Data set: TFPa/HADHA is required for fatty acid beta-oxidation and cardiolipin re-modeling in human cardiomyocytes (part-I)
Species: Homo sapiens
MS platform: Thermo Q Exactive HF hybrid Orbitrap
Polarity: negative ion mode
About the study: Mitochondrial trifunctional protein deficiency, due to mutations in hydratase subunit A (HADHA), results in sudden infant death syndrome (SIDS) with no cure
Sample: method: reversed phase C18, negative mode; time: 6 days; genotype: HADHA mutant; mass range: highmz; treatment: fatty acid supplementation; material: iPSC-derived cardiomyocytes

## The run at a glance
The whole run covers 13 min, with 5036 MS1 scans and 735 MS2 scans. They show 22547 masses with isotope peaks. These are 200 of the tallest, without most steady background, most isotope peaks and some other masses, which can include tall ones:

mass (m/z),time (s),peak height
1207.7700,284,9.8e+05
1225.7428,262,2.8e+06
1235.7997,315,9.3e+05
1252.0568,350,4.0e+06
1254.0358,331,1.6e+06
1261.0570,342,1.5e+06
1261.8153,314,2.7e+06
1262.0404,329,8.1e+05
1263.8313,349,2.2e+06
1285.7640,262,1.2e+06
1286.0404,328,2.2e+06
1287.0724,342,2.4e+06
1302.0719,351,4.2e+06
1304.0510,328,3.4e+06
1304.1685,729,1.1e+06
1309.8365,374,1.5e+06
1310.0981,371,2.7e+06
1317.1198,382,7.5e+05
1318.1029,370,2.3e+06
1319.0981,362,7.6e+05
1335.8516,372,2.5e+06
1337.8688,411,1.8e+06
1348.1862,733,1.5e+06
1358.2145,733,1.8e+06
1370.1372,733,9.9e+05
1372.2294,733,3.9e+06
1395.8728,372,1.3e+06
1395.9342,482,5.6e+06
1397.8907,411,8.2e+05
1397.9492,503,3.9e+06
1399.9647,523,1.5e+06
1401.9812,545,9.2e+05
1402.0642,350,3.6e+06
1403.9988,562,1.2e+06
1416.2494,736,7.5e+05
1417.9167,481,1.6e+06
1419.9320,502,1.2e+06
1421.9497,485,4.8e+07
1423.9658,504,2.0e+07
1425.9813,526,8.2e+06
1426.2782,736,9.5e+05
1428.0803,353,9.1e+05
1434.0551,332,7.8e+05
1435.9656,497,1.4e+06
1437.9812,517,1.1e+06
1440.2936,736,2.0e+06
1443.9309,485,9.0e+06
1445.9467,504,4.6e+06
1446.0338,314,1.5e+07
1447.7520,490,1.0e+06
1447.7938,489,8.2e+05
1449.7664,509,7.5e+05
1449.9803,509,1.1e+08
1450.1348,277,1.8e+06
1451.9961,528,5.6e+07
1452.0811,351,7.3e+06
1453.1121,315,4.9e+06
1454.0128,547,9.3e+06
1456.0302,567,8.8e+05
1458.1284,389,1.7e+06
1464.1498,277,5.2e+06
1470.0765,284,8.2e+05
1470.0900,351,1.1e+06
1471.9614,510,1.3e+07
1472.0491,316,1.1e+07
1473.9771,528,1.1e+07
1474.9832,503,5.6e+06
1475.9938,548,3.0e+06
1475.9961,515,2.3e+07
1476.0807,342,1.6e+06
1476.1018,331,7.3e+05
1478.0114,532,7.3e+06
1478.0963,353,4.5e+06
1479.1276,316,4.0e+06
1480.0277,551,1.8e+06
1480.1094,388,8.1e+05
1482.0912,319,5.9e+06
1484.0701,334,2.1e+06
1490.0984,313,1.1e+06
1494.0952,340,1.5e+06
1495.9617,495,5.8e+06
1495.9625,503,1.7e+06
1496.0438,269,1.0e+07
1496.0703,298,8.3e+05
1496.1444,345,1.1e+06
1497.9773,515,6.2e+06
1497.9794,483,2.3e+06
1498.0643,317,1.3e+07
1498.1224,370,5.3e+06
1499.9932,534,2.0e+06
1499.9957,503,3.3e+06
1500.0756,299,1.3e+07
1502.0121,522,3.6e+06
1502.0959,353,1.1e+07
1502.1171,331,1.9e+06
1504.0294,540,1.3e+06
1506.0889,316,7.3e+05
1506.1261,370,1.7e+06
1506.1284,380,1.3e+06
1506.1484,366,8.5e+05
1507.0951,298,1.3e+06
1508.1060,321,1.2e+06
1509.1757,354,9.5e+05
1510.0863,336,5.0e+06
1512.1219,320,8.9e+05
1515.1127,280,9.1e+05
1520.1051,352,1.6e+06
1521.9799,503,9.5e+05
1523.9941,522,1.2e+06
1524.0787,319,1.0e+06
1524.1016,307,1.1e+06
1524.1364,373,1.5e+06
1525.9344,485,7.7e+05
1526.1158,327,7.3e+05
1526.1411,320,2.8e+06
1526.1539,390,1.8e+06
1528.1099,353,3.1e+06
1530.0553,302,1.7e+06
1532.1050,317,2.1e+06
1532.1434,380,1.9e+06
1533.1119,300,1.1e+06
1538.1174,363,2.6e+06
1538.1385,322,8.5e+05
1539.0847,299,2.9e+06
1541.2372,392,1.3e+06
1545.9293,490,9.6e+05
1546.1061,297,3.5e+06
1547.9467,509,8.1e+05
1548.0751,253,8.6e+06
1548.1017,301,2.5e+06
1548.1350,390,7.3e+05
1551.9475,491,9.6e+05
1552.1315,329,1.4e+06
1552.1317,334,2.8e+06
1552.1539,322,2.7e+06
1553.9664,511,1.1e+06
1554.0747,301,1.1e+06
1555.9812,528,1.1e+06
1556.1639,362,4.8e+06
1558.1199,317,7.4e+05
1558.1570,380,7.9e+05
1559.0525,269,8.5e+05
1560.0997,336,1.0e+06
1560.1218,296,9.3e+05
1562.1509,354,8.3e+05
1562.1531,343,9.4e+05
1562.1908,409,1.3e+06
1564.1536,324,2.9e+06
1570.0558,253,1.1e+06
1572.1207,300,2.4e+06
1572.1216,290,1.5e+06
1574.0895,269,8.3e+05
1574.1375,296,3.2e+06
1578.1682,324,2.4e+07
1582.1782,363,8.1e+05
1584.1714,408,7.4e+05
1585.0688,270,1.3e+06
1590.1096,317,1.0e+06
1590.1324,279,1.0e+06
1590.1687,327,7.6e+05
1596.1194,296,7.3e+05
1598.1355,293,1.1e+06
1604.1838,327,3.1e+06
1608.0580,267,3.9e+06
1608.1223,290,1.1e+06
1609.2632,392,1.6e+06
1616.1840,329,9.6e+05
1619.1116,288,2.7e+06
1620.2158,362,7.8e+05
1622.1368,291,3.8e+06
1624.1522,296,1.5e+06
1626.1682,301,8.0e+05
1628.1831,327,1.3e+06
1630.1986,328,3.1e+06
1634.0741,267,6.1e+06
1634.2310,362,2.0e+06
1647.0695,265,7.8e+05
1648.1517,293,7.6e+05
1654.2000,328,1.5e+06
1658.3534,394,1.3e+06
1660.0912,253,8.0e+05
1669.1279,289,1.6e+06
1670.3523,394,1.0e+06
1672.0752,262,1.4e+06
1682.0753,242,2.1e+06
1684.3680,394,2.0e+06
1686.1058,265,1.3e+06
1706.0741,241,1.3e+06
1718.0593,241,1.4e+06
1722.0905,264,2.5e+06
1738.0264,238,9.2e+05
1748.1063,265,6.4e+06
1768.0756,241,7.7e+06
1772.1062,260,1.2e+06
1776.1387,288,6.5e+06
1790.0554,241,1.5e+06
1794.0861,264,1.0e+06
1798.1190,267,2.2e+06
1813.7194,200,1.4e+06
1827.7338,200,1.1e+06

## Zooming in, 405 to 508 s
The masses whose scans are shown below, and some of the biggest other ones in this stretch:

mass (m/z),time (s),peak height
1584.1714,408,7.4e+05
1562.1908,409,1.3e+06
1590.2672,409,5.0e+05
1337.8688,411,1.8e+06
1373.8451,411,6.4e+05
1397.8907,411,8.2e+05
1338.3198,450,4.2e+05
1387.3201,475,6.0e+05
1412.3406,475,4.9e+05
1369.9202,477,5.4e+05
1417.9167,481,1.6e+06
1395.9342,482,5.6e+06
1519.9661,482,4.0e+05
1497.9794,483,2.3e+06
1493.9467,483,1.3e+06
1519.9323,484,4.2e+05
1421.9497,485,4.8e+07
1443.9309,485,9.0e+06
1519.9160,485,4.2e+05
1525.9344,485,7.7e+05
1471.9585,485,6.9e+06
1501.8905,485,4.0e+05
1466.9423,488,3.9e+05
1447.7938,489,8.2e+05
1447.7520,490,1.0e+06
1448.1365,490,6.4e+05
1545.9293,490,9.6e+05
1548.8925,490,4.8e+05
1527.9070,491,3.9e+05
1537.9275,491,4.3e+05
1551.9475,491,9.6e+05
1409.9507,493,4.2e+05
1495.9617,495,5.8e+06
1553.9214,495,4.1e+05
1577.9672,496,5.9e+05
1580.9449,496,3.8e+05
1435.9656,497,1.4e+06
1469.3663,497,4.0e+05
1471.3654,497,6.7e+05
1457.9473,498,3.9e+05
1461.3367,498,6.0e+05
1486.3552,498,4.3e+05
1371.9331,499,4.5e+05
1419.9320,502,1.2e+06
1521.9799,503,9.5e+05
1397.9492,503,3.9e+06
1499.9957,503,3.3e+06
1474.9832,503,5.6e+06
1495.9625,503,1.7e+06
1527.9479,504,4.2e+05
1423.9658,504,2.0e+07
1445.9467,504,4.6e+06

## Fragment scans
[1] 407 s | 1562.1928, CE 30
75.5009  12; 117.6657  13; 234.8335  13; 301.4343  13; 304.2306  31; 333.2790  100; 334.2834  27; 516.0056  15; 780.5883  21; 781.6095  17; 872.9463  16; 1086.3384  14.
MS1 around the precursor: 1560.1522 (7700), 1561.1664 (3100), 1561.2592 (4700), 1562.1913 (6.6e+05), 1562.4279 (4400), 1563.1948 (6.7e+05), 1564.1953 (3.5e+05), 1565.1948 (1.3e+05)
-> Ion formula probably C90H167N2O14P2-. Another ion of the same compound would help confirm this.

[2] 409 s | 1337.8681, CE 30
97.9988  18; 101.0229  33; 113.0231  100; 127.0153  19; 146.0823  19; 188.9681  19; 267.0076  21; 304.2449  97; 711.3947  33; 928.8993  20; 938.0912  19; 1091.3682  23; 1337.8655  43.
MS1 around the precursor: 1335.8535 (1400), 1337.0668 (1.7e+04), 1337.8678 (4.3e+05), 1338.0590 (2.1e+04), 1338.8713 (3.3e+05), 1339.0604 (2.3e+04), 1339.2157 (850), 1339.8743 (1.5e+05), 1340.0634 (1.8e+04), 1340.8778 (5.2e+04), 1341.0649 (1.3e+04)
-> Ion formula probably C68H125N2O23-.

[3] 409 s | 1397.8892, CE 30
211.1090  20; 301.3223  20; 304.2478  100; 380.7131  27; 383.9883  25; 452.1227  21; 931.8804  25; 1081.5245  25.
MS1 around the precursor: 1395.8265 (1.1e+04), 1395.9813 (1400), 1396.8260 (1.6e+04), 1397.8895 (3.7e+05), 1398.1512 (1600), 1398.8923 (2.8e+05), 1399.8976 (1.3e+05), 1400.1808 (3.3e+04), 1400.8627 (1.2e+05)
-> Appears at about the same time as scan 2, and the two masses fit one molecule, C68H126N2O23, as [M-H]- there and [M+CH3COO]- here. Tentatively CCCCCCCCCCCCCC=CC(O)C(COC1OC(CO)C(OC2OC(COC3OC(CO)C(O)C(O)C3NC(C)=O)C(O)C(OC3OC(CO)C(O)C(O)C3O)C2O)C(O)C1O)NC(=O)CCCCCCCCCCCCCCCCCCCCCCC or a related isomer (C68H126N2O23, [M+CH3COO]-). Another ion of the same compound would help confirm this.
Assigned peaks:
  211.1090 C10H15N2O3-
  301.3223 C18H41N2O-
  304.2478 C16H34NO4-

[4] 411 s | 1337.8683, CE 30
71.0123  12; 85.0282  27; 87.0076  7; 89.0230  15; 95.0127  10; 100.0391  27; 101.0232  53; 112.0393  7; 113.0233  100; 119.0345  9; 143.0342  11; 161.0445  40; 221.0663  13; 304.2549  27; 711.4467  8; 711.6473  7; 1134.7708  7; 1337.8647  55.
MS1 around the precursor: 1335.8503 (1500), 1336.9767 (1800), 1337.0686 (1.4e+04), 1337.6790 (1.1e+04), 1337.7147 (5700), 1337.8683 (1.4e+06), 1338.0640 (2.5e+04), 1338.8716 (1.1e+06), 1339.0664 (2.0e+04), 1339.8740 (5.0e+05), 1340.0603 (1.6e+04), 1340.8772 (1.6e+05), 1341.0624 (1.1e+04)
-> Appears at about the same time as scan 3, and together they fit one molecule, C68H126N2O23, as [M+CH3COO]- there and [M-H]- here. That would make the ion C68H125N2O23-.

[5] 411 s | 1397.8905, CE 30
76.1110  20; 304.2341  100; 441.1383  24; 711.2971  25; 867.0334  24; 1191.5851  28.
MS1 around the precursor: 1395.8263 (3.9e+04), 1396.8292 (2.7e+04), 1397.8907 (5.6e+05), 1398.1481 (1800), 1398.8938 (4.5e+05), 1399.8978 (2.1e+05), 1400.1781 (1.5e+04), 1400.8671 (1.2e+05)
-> Appears at about the same time as scan 2, and together they fit one molecule, C68H126N2O23, as [M-H]- there and [M+CH3COO]- here. The ion is then C70H129N2O25-.

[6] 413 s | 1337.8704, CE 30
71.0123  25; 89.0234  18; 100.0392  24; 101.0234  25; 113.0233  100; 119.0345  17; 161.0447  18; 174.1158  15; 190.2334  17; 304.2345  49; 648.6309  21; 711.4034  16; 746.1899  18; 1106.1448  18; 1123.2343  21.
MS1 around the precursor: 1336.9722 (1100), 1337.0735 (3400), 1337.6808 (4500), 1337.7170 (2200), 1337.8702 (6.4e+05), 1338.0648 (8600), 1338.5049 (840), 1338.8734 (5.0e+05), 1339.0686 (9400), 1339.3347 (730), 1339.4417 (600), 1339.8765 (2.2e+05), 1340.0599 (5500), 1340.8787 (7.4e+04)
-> Appears at about the same time as scan 3, and together they fit one molecule, C68H126N2O23, as [M+CH3COO]- there and [M-H]- here. That would make the ion C68H125N2O23-.

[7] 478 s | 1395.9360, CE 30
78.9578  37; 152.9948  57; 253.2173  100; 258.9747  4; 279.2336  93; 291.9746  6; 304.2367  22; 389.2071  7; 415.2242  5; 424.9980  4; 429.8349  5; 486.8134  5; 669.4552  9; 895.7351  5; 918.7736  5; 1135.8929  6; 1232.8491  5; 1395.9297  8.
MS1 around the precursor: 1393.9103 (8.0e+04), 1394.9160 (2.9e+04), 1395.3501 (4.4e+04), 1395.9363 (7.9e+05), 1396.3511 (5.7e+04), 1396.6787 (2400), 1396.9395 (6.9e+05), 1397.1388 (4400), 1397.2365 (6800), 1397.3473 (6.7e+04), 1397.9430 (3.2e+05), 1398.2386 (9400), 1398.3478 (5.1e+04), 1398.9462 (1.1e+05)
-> Ion formula probably C77H137O17P2-.
Assigned peaks:
  152.9948 C3H6O5P-
  253.2173 C16H29O2-
  279.2336 C18H31O2-
  415.2242 C21H36O6P-
  1395.9297 C77H137O17P2- precursor

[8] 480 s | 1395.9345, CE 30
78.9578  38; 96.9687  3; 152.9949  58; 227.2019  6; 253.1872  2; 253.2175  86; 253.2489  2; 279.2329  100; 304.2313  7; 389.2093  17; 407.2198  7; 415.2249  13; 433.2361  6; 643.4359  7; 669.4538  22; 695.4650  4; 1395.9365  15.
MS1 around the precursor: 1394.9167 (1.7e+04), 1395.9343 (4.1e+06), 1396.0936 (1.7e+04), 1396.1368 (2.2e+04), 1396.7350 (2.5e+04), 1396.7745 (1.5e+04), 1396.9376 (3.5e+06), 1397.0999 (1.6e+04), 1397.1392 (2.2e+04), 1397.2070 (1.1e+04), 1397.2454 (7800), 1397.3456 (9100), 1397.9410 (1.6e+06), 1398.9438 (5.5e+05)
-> Ion formula probably C77H137O17P2-.
Assigned peaks:
  152.9949 C3H6O5P-
  227.2019 C14H27O2-
  253.2175 C16H29O2-
  279.2329 C18H31O2-
  389.2093 C19H34O6P-
  407.2198 C19H36O7P-
  415.2249 C21H36O6P-
  433.2361 C21H38O7P-
  1395.9365 C77H137O17P2- precursor

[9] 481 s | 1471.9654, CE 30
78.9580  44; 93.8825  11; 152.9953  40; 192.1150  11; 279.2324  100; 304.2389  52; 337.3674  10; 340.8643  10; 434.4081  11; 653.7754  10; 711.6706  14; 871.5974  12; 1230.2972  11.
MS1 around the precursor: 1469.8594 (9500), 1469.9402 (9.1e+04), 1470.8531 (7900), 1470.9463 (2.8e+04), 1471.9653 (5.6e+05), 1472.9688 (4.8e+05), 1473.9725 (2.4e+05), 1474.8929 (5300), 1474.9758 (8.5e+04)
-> C83H141O17P2-; most likely C83H142O17P2 as [M-H]-. No structure assigned.

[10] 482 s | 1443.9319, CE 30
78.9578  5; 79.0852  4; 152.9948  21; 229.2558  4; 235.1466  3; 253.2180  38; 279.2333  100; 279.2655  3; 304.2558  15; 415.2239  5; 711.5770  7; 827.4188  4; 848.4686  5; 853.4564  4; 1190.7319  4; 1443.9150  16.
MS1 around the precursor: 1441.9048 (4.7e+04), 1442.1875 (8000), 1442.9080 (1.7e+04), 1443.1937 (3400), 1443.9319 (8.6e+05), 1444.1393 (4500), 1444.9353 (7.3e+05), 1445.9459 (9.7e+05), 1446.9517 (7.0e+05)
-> Ion formula probably C79H138NaO17P2-. Class: Glycerophospholipids. Another ion of the same compound would help confirm this.
Assigned peaks:
  253.2180 C16H29O2-
  279.2333 C18H31O2-
  1443.9150 C79H138NaO17P2- precursor

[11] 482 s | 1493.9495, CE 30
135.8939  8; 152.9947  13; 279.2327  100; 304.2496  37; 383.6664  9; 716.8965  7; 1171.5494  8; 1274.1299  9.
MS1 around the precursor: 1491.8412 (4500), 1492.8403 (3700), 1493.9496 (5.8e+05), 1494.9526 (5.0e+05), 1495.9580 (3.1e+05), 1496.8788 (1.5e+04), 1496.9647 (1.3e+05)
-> Ion formula probably C83H140NaO17P2-. Another ion of the same compound would help confirm this.
Assigned peaks:
  279.2327 C18H31O2-

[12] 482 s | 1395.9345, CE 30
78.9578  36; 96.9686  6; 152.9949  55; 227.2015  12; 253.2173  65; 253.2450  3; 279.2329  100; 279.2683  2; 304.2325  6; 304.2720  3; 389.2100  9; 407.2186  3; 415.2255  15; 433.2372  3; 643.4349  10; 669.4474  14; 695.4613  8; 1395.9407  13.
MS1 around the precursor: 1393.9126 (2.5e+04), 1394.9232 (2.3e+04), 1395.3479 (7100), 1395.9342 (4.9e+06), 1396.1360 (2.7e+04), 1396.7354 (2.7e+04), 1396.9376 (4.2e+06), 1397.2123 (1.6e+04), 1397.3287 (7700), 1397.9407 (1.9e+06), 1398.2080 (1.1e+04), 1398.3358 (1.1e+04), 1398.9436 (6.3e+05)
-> Ion formula probably C77H137O17P2-.
Assigned peaks:
  96.9686 H2O4P-
  152.9949 C3H6O5P-
  227.2015 C14H27O2-
  253.2173 C16H29O2-
  279.2329 C18H31O2-
  389.2100 C19H34O6P-
  415.2255 C21H36O6P-
  1395.9407 C77H137O17P2- precursor

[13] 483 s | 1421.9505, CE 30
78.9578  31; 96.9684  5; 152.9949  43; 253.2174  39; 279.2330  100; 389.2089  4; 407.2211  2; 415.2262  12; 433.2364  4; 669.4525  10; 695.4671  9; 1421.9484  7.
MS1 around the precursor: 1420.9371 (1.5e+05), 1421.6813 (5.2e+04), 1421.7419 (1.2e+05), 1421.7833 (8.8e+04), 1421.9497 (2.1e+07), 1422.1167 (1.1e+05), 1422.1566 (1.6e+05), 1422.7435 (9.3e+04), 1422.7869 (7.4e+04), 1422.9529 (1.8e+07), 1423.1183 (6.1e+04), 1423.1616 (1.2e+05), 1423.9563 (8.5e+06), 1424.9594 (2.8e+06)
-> C79H139O17P2-; most likely C79H140O17P2 as [M-H]-. No structure assigned. Class: Glycerophospholipids.
Assigned peaks:
  152.9949 C3H6O5P-
  253.2174 C16H29O2-
  279.2330 C18H31O2-
  389.2089 C19H34O6P-
  1421.9484 C79H139O17P2- precursor

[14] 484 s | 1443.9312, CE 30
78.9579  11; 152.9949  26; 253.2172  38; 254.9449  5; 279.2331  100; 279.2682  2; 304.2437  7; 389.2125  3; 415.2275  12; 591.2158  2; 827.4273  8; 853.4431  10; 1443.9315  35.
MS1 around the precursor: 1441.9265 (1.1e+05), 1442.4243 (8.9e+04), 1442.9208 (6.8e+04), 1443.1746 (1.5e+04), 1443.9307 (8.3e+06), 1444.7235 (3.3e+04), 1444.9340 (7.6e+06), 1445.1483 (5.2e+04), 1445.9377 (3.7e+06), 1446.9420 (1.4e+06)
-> Elutes with scan 13, and together they fit one molecule, C79H140O17P2, as [M-H]- there and [M+Na-2H]- here. So this ion is probably C79H138NaO17P2-.
Assigned peaks:
  253.2172 C16H29O2-
  254.9449 C3H6NaO8P2-
  279.2331 C18H31O2-
  415.2275 C28H31O3-
  1443.9315 C79H138NaO17P2- precursor

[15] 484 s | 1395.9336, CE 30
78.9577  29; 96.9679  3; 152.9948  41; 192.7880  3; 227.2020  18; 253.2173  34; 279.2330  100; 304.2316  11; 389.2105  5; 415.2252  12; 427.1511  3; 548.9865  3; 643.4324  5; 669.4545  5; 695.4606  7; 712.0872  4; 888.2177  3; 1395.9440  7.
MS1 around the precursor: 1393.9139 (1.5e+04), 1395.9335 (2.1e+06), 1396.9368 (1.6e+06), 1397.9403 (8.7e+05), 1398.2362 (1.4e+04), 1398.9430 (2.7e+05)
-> Ion formula probably C77H137O17P2-.
Assigned peaks:
  227.2020 C14H27O2-
  253.2173 C16H29O2-
  279.2330 C18H31O2-
  415.2252 C21H36O6P-
  1395.9440 C77H137O17P2- precursor

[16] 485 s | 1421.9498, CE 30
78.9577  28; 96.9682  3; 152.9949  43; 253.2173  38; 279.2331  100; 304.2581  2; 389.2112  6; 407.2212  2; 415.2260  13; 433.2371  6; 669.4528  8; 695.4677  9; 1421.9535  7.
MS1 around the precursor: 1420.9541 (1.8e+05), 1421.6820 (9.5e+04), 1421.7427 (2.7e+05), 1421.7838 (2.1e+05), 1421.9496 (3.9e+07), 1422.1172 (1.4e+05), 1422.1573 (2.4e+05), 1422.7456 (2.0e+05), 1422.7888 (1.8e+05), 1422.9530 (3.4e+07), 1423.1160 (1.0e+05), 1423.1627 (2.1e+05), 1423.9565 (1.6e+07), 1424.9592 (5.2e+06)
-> C79H139O17P2-; most likely C79H140O17P2 as [M-H]-. No structure assigned. Class: Glycerophospholipids.
Assigned peaks:
  152.9949 C3H6O5P-
  253.2173 C16H29O2-
  279.2331 C18H31O2-
  1421.9535 C79H139O17P2- precursor

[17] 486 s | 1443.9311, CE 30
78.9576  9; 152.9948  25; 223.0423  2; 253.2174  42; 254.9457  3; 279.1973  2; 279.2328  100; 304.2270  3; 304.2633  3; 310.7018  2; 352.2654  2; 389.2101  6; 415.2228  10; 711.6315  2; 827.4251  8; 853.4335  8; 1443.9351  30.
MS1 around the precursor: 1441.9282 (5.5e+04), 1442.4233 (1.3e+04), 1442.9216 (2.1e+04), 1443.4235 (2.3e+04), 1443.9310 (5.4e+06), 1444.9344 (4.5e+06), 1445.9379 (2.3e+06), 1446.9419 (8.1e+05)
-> Comes out with scan 13, and together they fit one molecule, C79H140O17P2, as [M-H]- there and [M+Na-2H]- here. So this ion is probably C79H138NaO17P2-.
Assigned peaks:
  253.2174 C16H29O2-
  279.2328 C18H31O2-
  415.2228 C19H37NaO6P-
  1443.9351 C79H138NaO17P2- precursor

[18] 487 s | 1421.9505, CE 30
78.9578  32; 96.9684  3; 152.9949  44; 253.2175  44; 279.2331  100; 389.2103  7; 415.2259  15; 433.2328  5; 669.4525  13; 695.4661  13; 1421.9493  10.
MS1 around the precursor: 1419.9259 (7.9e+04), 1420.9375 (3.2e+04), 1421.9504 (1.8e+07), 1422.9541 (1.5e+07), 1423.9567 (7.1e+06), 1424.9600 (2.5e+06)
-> C79H139O17P2-; most likely C79H140O17P2 as [M-H]-. No structure assigned. Class: Glycerophospholipids.
Assigned peaks:
  152.9949 C3H6O5P-
  253.2175 C16H29O2-
  279.2331 C18H31O2-
  1421.9493 C79H139O17P2- precursor

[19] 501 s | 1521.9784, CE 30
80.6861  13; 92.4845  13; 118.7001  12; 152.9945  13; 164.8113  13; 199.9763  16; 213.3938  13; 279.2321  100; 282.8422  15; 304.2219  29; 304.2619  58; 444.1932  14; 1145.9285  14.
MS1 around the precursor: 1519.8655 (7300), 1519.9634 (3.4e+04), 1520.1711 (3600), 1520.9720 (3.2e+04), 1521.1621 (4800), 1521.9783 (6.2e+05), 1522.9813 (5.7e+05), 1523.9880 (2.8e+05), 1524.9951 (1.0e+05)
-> Ion formula probably C85H144NaO17P2-. Another ion of the same compound would help confirm this.
Assigned peaks:
  279.2321 C18H31O2-

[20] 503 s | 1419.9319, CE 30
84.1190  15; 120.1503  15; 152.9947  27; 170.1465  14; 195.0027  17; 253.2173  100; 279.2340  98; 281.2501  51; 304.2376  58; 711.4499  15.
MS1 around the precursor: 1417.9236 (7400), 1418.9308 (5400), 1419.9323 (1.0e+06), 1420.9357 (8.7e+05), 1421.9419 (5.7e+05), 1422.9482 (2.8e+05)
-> A weak lead: CL 68:5, C77H140O17P2, [M+Na-2H]-. Another ion of the same compound would help confirm this.
Assigned peaks:
  253.2173 C16H29O2-
  279.2340 C18H31O2-

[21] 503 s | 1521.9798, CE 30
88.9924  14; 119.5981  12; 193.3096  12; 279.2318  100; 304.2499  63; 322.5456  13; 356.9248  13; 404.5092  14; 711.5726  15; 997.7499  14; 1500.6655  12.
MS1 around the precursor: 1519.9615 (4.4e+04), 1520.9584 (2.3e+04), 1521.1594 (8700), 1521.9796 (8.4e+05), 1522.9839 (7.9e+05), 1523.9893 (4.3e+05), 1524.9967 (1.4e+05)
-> Ion formula probably C85H144NaO17P2-. Another ion of the same compound would help confirm this. Much of the strong signal is not assigned to this ion.

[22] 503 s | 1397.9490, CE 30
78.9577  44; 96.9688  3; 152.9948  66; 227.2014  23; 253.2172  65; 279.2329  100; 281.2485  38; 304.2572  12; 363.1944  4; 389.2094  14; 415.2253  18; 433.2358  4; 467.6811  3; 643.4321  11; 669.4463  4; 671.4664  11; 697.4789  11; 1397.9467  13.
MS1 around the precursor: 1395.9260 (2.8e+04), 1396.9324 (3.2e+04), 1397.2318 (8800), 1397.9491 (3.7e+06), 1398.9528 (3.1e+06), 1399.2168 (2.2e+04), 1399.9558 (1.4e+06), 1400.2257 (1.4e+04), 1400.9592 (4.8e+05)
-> Appears at about the same time as scan 20, and the two masses fit one molecule, C77H140O17P2, as [M+Na-2H]- there and [M-H]- here. A weak lead: CL 68:5, C77H140O17P2, [M-H]-.
Assigned peaks:
  227.2014 C14H27O2-
  253.2172 C16H29O2-
  279.2329 C18H31O2-
  389.2094 C19H34O6P-
  415.2253 C21H36O6P-
  433.2358 C21H38O7P-
  1397.9467 C77H139O17P2- precursor

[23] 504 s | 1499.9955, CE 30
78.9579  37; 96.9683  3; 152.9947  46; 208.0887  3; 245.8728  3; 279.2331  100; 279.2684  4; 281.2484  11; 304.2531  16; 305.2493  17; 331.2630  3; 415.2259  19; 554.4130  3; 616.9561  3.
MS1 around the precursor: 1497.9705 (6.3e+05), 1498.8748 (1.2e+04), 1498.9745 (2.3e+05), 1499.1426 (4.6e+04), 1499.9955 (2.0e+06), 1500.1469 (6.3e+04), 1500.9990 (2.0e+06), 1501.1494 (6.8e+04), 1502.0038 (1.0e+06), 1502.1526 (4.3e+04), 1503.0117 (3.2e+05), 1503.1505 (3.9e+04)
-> A weak lead: CL 76:10, C85H146O17P2, [M-H]-. This scan alone may not settle the call.
Assigned peaks:
  279.2331 C18H31O2-
  305.2493 C20H33O2-

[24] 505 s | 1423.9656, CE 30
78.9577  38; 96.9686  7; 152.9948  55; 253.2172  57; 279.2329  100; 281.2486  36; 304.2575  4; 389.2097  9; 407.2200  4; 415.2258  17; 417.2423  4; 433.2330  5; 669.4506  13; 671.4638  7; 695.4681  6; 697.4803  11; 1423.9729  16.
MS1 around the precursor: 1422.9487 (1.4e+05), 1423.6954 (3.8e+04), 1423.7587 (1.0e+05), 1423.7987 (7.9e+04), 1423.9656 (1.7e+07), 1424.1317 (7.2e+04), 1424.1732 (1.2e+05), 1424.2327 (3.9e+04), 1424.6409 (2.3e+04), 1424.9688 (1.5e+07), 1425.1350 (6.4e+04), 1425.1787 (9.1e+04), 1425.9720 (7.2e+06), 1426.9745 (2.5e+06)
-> C79H141O17P2-; most likely C79H142O17P2 as [M-H]-. No structure assigned. Class: Glycerophospholipids.
Assigned peaks:
  152.9948 C3H6O5P-
  253.2172 C16H29O2-
  279.2329 C18H31O2-
  389.2097 C19H34O6P-
  407.2200 C19H36O7P-
  1423.9729 C79H141O17P2- precursor

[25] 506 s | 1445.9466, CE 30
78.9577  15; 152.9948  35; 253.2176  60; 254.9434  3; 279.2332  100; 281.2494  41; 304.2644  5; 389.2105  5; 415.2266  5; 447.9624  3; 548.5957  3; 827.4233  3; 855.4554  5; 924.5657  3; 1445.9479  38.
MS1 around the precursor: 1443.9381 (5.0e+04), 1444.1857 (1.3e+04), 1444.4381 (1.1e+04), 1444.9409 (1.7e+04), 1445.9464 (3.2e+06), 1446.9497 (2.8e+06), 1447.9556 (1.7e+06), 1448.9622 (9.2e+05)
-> Comes out with scan 24, and together they fit one molecule, C79H142O17P2, as [M-H]- there and [M+Na-2H]- here. So this ion is probably C79H140NaO17P2-.
Assigned peaks:
  253.2176 C16H29O2-
  279.2332 C18H31O2-
  1445.9479 C79H140NaO17P2- precursor

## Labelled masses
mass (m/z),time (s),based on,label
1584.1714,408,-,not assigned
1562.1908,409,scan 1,tentatively C90H167N2O14P2-
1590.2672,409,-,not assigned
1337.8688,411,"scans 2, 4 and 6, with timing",probably [M-H]- of the molecule that gives 1397.8907 (C68H126N2O23)
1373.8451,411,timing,probably [M+Cl]- of the molecule that gives 1397.8907 (C68H126N2O23)
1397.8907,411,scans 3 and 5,"tentatively CCCCCCCCCCCCCC=CC(O)C(COC1OC(CO)C(OC2OC(COC3OC(CO)C(O)C(O)C3NC(C)=O)C(O)C(OC3OC(CO)C(O)C(O)C3O)C2O)C(O)C1O)NC(=O)CCCCCCCCCCCCCCCCCCCCCCC or an isomer, C68H126N2O23 [M+CH3COO]-"
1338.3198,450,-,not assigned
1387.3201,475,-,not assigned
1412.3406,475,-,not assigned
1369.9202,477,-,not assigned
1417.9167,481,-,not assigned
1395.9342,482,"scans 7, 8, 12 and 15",tentatively C77H137O17P2-
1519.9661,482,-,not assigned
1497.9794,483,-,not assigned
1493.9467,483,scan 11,tentatively C83H140NaO17P2-
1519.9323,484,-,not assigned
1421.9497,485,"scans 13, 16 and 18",probably C79H140O17P2 [M-H]-
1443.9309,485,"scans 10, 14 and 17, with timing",probably [M+Na-2H]- of the molecule that gives 1421.9497 (C79H140O17P2)
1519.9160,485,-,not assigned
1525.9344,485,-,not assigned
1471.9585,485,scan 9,probably C83H142O17P2 [M-H]-
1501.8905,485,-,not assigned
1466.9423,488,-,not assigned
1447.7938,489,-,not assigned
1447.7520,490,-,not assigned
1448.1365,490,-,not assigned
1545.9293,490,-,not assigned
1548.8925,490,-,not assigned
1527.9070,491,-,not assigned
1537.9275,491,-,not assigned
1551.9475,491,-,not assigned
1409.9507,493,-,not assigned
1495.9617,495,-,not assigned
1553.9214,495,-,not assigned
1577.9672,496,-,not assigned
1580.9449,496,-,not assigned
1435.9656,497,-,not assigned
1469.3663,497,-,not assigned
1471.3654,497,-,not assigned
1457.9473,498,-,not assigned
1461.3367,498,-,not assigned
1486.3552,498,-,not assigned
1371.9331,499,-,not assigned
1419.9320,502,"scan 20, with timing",probably [M+Na-2H]- of the molecule that gives 1397.9492 (tentatively CL 68:5)
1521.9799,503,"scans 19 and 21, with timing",probably [M+Na-2H]- of the molecule that gives 1499.9957 (tentatively CL 76:10)
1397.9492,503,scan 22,"tentatively CL 68:5, C77H140O17P2 [M-H]-"
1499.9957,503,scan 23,"tentatively CL 76:10, C85H146O17P2 [M-H]-"
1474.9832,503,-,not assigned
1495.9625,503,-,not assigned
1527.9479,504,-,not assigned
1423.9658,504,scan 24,probably C79H142O17P2 [M-H]-
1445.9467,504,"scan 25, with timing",probably [M+Na-2H]- of the molecule that gives 1423.9658 (C79H142O17P2)

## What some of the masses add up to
- At 411 s, 3 masses probably come from one molecule, tentatively CCCCCCCCCCCCCC=CC(O)C(COC1OC(CO)C(OC2OC(COC3OC(CO)C(O)C(O)C3NC(C)=O)C(O)C(OC3OC(CO)C(O)C(O)C3O)C2O)C(O)C1O)NC(=O)CCCCCCCCCCCCCCCCCCCCCCC or an isomer (C68H126N2O23): 1397.8907 [M+CH3COO]-, 1337.8688 [M-H]- and 1373.8451 [M+Cl]-.
- At 485 s, 2 masses probably come from one molecule, C79H140O17P2: 1421.9497 [M-H]- and 1443.9309 [M+Na-2H]-.
- At 503 s, 2 masses probably come from one molecule, tentatively CL 68:5 (C77H140O17P2): 1397.9492 [M-H]- and 1419.9320 [M+Na-2H]-.
- At 503 s, 2 masses probably come from one molecule, tentatively CL 76:10 (C85H146O17P2): 1499.9957 [M-H]- and 1521.9799 [M+Na-2H]-.
- At 504 s, 2 masses probably come from one molecule, C79H142O17P2: 1423.9658 [M-H]- and 1445.9467 [M+Na-2H]-.